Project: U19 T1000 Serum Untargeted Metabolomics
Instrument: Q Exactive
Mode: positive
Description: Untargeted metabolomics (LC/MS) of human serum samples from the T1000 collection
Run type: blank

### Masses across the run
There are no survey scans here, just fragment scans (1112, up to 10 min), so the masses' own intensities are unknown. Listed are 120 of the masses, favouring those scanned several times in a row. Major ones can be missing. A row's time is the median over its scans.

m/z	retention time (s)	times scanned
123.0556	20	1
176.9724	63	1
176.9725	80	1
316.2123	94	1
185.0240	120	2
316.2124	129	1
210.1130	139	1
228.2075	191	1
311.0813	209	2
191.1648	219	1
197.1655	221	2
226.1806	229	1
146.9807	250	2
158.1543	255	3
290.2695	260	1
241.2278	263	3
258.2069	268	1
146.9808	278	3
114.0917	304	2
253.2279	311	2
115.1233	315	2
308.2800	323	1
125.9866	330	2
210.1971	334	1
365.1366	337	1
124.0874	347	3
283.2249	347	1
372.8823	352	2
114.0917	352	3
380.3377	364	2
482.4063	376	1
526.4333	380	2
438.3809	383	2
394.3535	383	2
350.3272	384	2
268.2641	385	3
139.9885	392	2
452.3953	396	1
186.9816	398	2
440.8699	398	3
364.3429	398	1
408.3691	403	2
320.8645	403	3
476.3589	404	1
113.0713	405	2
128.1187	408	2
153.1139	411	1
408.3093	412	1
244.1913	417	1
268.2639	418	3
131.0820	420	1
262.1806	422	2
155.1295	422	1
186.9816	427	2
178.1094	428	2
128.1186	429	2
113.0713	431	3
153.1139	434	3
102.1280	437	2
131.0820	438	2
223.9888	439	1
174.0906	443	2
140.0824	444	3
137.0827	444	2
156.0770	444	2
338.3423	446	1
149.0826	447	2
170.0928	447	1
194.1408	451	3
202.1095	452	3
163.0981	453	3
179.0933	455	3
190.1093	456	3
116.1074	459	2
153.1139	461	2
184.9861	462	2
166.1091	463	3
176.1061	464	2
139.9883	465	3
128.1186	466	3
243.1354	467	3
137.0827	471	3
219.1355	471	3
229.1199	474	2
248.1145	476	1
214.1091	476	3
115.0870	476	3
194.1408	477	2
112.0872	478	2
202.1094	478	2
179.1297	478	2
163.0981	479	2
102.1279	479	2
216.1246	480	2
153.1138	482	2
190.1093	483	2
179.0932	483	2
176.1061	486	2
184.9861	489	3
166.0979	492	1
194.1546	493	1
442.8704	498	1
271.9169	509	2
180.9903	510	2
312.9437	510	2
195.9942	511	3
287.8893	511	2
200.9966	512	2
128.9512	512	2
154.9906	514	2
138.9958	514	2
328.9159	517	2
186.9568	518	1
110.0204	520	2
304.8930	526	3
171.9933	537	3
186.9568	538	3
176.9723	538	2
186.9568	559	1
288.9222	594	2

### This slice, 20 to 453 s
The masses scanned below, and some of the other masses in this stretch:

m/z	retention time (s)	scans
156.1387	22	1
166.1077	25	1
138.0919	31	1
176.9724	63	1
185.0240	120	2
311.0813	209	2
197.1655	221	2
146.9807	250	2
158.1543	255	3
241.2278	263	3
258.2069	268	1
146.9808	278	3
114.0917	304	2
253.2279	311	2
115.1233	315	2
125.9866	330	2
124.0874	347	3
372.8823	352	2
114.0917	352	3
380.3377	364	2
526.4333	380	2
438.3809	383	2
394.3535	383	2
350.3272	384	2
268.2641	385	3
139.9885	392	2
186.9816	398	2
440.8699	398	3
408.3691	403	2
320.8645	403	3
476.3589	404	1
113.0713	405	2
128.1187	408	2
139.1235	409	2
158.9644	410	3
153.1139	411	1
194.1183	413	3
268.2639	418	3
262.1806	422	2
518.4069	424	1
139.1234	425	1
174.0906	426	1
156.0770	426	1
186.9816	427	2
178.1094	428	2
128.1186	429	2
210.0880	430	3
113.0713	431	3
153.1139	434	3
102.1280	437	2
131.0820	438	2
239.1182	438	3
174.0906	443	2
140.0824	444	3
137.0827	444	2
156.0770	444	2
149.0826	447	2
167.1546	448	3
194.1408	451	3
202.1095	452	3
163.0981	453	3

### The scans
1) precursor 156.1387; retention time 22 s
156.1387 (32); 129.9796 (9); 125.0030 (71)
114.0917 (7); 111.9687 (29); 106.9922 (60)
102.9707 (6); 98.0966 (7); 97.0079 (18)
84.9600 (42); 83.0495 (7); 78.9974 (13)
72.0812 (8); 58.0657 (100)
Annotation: C9H18NO+; most likely C9H17NO as [M+H]+. No structure assigned. Much of the strong signal is not assigned to this ion.

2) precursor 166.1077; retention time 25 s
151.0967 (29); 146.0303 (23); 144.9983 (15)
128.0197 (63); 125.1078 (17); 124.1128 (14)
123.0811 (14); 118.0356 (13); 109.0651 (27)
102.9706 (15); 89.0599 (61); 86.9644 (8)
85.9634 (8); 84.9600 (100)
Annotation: Best ion formula, uncertain: C6H16NO4+. This ion alone may not settle the call. Much of the strong signal is not assigned to this ion.

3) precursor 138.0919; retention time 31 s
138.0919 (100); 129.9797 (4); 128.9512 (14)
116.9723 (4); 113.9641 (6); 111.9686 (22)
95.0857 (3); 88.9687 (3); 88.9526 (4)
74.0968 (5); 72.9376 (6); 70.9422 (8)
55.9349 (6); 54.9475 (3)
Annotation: Best ion formula, uncertain: C8H12NO+. The call may need more than this one scan.

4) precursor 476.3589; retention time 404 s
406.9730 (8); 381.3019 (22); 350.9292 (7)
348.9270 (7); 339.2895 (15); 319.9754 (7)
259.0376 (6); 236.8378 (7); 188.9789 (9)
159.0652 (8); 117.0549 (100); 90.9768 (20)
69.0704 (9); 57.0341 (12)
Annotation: Best ion formula, uncertain: C25H50NO7+. (p = 0.69).
Candidates for C25H46O7 [M+NH4]+, with the chance of each:
- [2-acetyloxy-3-(2-acetyloxyhexadecoxy)propyl] acetate, CCCCCCCCCCCCCCC(COCC(COC(C)=O)OC(C)=O)OC(C)=O (0.17)
- CCCCCCCCCCCCCCCC(CC(=O)OC(CO)COC(C)=O)OC(C)=O (0.11)
- other (0.72)
Peak formulas, by exact mass:
- 57.0341 C3H5O+
- 69.0704 C5H9+
- 117.0549 C5H9O3+
- 159.0652 C7H11O4+
- 339.2895 C21H39O3+ (loss of C4H11NO4)
- 381.3019 C23H41O4+

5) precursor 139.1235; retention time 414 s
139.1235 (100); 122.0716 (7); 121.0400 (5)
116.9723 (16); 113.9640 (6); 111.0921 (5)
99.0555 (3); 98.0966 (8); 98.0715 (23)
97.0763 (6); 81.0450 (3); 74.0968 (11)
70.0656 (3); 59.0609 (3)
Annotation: Best ion formula, uncertain: C8H15N2+. A better scan would help confirm this.

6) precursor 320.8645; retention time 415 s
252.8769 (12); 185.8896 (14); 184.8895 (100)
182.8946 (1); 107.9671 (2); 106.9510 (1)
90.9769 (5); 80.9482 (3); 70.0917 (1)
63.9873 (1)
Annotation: Likely inorganic or metal-containing ion. (p = 0.80)

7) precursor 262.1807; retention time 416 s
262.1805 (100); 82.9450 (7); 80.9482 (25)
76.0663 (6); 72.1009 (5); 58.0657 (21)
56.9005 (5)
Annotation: Ion formula C16H24NO2+; adduct and structure open. A better scan would help confirm this.

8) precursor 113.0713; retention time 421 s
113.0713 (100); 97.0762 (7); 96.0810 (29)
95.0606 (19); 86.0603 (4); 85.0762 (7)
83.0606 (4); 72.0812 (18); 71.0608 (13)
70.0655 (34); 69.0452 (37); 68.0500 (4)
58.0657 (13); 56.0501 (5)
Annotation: C5H9N2O+; most likely C5H8N2O as [M+H]+. No structure assigned. (p = 0.83).
Candidates for C5H8N2O [M+H]+, with the chance of each:
- OCCn1ccnc1 (0.23)
- other (0.77)
Peak formulas, by exact mass:
- 56.0501 C3H6N+ (loss of C2H3NO)
- 58.0657 C3H8N+ (loss of C2HNO)
- 68.0500 C4H6N+ (loss of CH3NO)
- 69.0452 C3H5N2+ (loss of C2H4O)
- 70.0655 C4H8N+ (loss of HNCO)
- 71.0608 C3H7N2+ (loss of C2H2O)
- 83.0606 C4H7N2+ (loss of CH2O)
- 85.0762 C4H9N2+ (loss of CO)
- 86.0603 C4H8NO+ (loss of HCN)
- 95.0606 C5H7N2+ (loss of H2O)
- 113.0713 C5H9N2O+ (precursor)

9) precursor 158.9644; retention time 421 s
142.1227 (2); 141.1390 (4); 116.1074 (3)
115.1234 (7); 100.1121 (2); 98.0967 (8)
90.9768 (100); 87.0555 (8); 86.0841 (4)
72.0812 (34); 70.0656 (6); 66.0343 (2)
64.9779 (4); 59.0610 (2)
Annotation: No confident match or formula.

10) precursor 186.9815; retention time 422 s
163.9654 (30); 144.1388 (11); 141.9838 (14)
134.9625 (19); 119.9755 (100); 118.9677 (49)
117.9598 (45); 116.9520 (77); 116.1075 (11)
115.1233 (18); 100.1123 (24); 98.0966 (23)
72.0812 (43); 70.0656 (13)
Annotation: Likely inorganic or metal-containing ion. (p = 0.80)

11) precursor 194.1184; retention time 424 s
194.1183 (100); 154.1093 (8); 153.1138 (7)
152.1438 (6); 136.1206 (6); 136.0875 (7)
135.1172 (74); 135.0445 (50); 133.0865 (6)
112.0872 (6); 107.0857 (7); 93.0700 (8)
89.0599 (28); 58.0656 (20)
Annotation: Best ion formula, uncertain: C11H16NO2+. A better scan would help confirm this. (p = 0.77).
Candidates, with the chance of each:
- (3-carboxyphenyl)methyl-trimethylazanium, C[N+](C)(C)Cc1cccc(C(=O)O)c1 as [M]+ (0.24)
- (4-carboxyphenyl)methyl-trimethylazanium, C[N+](C)(C)Cc1ccc(C(=O)O)cc1 as [M]+ (0.13)
- 1,3-Benzodioxolylbutanamine, CCC(N)Cc1ccc2c(c1)OCO2 as [M+H]+ (0.05)
- other (0.58)
Peak formulas, by exact mass:
- 58.0656 C3H8N+ (loss of C8H8O2)
- 93.0700 C7H9+ (loss of C4H7NO2)
- 107.0857 C8H11+ (loss of C3H5NO2)
- 135.0445 C8H7O2+ (loss of C3H9N)
- 135.1172 C10H15+ (loss of CHNO2)
- 194.1183 C11H16NO2+ (precursor)

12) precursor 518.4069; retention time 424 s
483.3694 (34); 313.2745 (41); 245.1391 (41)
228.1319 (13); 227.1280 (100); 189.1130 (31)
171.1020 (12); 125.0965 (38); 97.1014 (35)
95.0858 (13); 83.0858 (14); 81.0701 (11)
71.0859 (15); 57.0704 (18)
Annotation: Best ion formula, uncertain: C28H56NO7+.
Peak formulas, by exact mass:
- 57.0704 C4H9+
- 71.0859 C5H11+
- 81.0701 C6H9+
- 83.0858 C6H11+
- 95.0858 C7H11+
- 97.1014 C7H13+
- 125.0965 C8H13O+
- 171.1020 C9H15O3+
- 189.1130 C9H17O4+
- 227.1280 C12H19O4+
- 245.1391 C12H21O5+
- 313.2745 C19H37O3+
- 483.3694 C28H51O6+ (loss of H2O + NH3)

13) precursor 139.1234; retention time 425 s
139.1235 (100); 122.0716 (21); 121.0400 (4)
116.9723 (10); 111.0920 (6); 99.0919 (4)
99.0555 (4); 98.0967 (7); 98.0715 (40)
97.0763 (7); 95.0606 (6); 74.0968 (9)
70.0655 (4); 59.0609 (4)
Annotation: Best ion formula, uncertain: C8H15N2+. The call may need more than this one scan.

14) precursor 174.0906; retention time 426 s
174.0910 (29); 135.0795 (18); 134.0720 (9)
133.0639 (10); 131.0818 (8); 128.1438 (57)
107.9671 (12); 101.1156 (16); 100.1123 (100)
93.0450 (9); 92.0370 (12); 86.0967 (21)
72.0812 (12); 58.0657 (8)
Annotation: Fragments with one fitting formula: 134.0720 C7H8N3+, 100.1123 C6H14N+, 86.0967 C5H12N+, 72.0812 C4H10N+, 58.0657 C3H8N+.

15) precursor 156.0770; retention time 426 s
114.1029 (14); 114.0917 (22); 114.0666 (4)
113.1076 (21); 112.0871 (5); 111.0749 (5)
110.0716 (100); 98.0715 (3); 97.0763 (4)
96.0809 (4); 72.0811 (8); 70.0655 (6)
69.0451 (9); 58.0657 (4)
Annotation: [M+H]+ of C6H9N3O2, probably histidine, NC(Cc1c[nH]cn1)C(=O)O. (p = 0.84). Class: Carboxylic acids and derivatives.
Candidates for C6H9N3O2 [M+H]+, with the chance of each:
- histidine, NC(Cc1c[nH]cn1)C(=O)O (0.84)
- other (0.16)
Peak formulas, by exact mass:
- 58.0657 C3H8N+ (loss of C3H2N2O2)
- 69.0451 C3H5N2+ (loss of C3H5NO2)
- 70.0655 C4H8N+ (loss of C2H2N2O2)
- 72.0811 C4H10N+ (loss of C2N2O2)
- 97.0763 C5H9N2+ (loss of CHNO2)
- 110.0716 C5H8N3+ histidine immonium
- 112.0871 C5H10N3+ (loss of CO2)
- 114.0666 C4H8N3O+ (loss of C2H2O)

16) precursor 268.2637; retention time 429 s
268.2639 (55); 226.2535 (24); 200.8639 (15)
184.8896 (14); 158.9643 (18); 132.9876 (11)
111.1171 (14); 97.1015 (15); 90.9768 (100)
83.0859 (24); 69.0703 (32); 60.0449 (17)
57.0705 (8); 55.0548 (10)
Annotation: Best ion formula, uncertain: C17H34NO+.

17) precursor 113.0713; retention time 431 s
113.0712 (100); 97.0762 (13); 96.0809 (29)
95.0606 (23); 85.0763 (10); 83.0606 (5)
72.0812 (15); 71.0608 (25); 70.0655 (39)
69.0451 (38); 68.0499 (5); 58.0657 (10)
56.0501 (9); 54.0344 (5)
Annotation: C5H9N2O+; most likely C5H8N2O as [M+H]+. No structure assigned. (p = 0.82).
Candidates for C5H8N2O [M+H]+, with the chance of each:
- OCCn1ccnc1 (0.23)
- other (0.77)
Peak formulas, by exact mass:
- 54.0344 C3H4N+ (loss of C2H5NO)
- 56.0501 C3H6N+ (loss of C2H3NO)
- 58.0657 C3H8N+ (loss of C2HNO)
- 68.0499 C4H6N+ (loss of CH3NO)
- 69.0451 C3H5N2+ (loss of C2H4O)
- 70.0655 C4H8N+ (loss of HNCO)
- 71.0608 C3H7N2+ (loss of C2H2O)
- 83.0606 C4H7N2+ (loss of CH2O)
- 85.0763 C4H9N2+ (loss of CO)
- 95.0606 C5H7N2+ (loss of H2O)
- 113.0712 C5H9N2O+ (precursor)

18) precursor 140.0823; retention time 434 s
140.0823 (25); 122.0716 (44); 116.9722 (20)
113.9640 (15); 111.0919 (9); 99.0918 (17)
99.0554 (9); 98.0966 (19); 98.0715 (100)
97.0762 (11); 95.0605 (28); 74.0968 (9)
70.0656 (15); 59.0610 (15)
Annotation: C6H10N3O+; most likely C6H9N3O as [M+H]+. No structure assigned. (p = 0.83).
Peak formulas, by exact mass:
- 59.0610 C2H7N2+ (loss of C4H3NO)
- 70.0656 C4H8N+ (loss of C2H2N2O)
- 95.0605 C5H7N2+ (loss of CH3NO)
- 97.0762 C5H9N2+ (loss of HNCO)
- 98.0715 C4H8N3+ (loss of C2H2O)
- 99.0554 C4H7N2O+ (loss of C2H3N)
- 122.0716 C6H8N3+ (loss of H2O)
- 140.0823 C6H10N3O+ (precursor)

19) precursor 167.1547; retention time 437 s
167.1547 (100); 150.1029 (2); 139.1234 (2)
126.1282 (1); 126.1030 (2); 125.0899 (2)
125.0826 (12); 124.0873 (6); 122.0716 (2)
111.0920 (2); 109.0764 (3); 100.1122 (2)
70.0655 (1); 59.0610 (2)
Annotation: Best ion formula, uncertain: C10H19N2+. May be an in-source fragment.

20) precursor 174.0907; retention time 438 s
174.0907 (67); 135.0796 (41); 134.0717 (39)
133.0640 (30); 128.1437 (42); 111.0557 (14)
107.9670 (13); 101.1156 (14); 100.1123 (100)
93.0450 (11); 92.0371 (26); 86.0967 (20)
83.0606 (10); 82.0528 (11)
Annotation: Fragments with one fitting formula: 134.0717 C7H8N3+, 100.1123 C6H14N+, 86.0967 C5H12N+.

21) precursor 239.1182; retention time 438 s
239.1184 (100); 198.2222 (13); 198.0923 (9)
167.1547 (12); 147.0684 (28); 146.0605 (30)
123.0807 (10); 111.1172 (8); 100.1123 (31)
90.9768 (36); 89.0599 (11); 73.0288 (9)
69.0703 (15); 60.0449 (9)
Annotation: Best ion formula, uncertain: C15H15N2O+. A better scan would help confirm this.

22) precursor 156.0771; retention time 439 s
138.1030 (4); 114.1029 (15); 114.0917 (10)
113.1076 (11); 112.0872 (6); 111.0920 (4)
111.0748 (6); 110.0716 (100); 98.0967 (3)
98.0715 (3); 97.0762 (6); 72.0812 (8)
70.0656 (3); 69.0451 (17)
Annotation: [M+H]+ of C6H9N3O2; best candidate, uncertain: histidine, NC(Cc1c[nH]cn1)C(=O)O. (p = 0.63).
Candidates for C6H9N3O2 [M+H]+, with the chance of each:
- histidine, NC(Cc1c[nH]cn1)C(=O)O (0.63)
- other (0.37)
Peak formulas, by exact mass:
- 69.0451 C3H5N2+ (loss of C3H5NO2)
- 72.0812 C4H10N+ (loss of C2N2O2)
- 97.0762 C5H9N2+ (loss of CHNO2)
- 110.0716 C5H8N3+ (loss of CH2O2)
- 112.0872 C5H10N3+ (loss of CO2)

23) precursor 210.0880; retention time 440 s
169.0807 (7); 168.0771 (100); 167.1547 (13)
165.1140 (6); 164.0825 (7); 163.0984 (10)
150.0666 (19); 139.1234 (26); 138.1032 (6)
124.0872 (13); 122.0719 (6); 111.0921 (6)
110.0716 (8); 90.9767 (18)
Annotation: Ion formula C9H12N3O3+; adduct and structure open. A better scan would help confirm this. (p = 0.93).
Peak formulas, by exact mass:
- 110.0716 C5H8N3+ (loss of C4H4O3)
- 111.0921 C6H11N2+ (loss of C3HNO3)
- 122.0719 C6H8N3+ (loss of C3H4O3)
- 124.0872 C6H10N3+ (loss of C3H2O3)
- 138.1032 C7H12N3+ (loss of C2O3)
- 150.0666 C7H8N3O+ (loss of C2H4O2)
- 164.0825 C8H10N3O+ (loss of CH2O2)
- 168.0771 C7H10N3O2+ (loss of C2H2O)

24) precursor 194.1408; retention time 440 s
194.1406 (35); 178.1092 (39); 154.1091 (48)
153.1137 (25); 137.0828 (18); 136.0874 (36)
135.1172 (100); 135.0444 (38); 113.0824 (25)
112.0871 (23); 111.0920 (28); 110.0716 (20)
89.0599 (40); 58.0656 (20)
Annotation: Best ion formula, uncertain: C9H16N5+. (p = 0.57).
Peak formulas, by exact mass:
- 58.0656 C3H8N+ (loss of C6H8N4)
- 110.0716 C5H8N3+ (loss of C4H8N2)
- 111.0920 C6H11N2+ (loss of C3H5N3)
- 112.0871 C5H10N3+ (loss of C4H6N2)
- 113.0824 C4H9N4+ (loss of C5H7N)
- 136.0874 C7H10N3+ (loss of C2H6N2)
- 137.0828 C6H9N4+ (loss of C3H7N)
- 153.1137 C7H13N4+ (loss of C2H3N)
- 154.1091 C6H12N5+ (loss of C3H4)
- 178.1092 C8H12N5+ (loss of CH4)
- 194.1406 C9H16N5+ (precursor)

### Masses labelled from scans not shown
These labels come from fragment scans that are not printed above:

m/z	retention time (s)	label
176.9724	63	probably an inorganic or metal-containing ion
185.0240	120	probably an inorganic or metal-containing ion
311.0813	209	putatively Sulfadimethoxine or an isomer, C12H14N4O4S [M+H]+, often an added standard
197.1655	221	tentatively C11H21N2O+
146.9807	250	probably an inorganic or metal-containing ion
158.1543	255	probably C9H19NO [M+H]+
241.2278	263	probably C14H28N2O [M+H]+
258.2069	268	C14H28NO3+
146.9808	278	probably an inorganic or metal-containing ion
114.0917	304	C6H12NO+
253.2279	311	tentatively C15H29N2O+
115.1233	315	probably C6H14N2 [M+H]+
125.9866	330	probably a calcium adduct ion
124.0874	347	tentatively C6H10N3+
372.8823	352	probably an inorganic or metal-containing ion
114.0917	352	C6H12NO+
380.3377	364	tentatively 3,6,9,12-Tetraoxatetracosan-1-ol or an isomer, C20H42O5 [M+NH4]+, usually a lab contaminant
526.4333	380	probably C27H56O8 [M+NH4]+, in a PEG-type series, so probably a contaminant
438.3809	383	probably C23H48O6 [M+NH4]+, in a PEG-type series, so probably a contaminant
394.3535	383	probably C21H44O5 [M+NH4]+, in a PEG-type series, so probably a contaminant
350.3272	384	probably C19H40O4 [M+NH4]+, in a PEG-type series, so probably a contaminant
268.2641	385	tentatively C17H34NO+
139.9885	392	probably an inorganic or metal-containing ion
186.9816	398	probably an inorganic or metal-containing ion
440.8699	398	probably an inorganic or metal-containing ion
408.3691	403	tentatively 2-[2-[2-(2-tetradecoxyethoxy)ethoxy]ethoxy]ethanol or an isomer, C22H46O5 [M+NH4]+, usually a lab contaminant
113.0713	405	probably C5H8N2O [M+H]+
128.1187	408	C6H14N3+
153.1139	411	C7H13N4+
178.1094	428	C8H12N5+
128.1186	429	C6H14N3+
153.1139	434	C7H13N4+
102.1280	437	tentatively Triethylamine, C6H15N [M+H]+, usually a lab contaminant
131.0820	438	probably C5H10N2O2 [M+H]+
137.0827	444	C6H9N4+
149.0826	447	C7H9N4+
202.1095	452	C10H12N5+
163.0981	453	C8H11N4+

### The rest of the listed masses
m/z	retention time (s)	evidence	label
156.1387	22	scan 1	probably C9H17NO [M+H]+ (the spectrum may be mixed)
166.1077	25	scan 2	tentatively C6H16NO4+ (the spectrum may be mixed)
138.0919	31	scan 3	tentatively C8H12NO+
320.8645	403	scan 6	probably an inorganic or metal-containing ion
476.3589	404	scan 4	tentatively C25H50NO7+
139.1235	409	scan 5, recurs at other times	tentatively C8H15N2+ (perhaps background, or a peak's tail)
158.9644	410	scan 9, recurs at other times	unlabelled (perhaps background, or a peak's tail)
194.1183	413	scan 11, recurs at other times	tentatively C11H16NO2+ (perhaps background, or a peak's tail)
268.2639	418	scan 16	tentatively C17H34NO+
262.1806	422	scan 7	probably C16H24NO2+
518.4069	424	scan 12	tentatively C28H56NO7+
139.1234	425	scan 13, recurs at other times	tentatively C8H15N2+ (perhaps background, or a peak's tail)
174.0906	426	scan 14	unlabelled
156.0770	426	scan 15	likely histidine, C6H9N3O2 [M+H]+
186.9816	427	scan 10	probably an inorganic or metal-containing ion
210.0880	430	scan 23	probably C9H12N3O3+
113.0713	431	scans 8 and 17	probably C5H8N2O [M+H]+
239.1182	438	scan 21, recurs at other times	tentatively C15H15N2O+ (perhaps background, or a peak's tail)
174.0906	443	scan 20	unlabelled
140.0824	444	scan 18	probably C6H9N3O [M+H]+
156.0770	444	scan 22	tentatively histidine, C6H9N3O2 [M+H]+
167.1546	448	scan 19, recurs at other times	tentatively C10H19N2+ (perhaps background, or a peak's tail)
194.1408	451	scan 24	tentatively C9H16N5+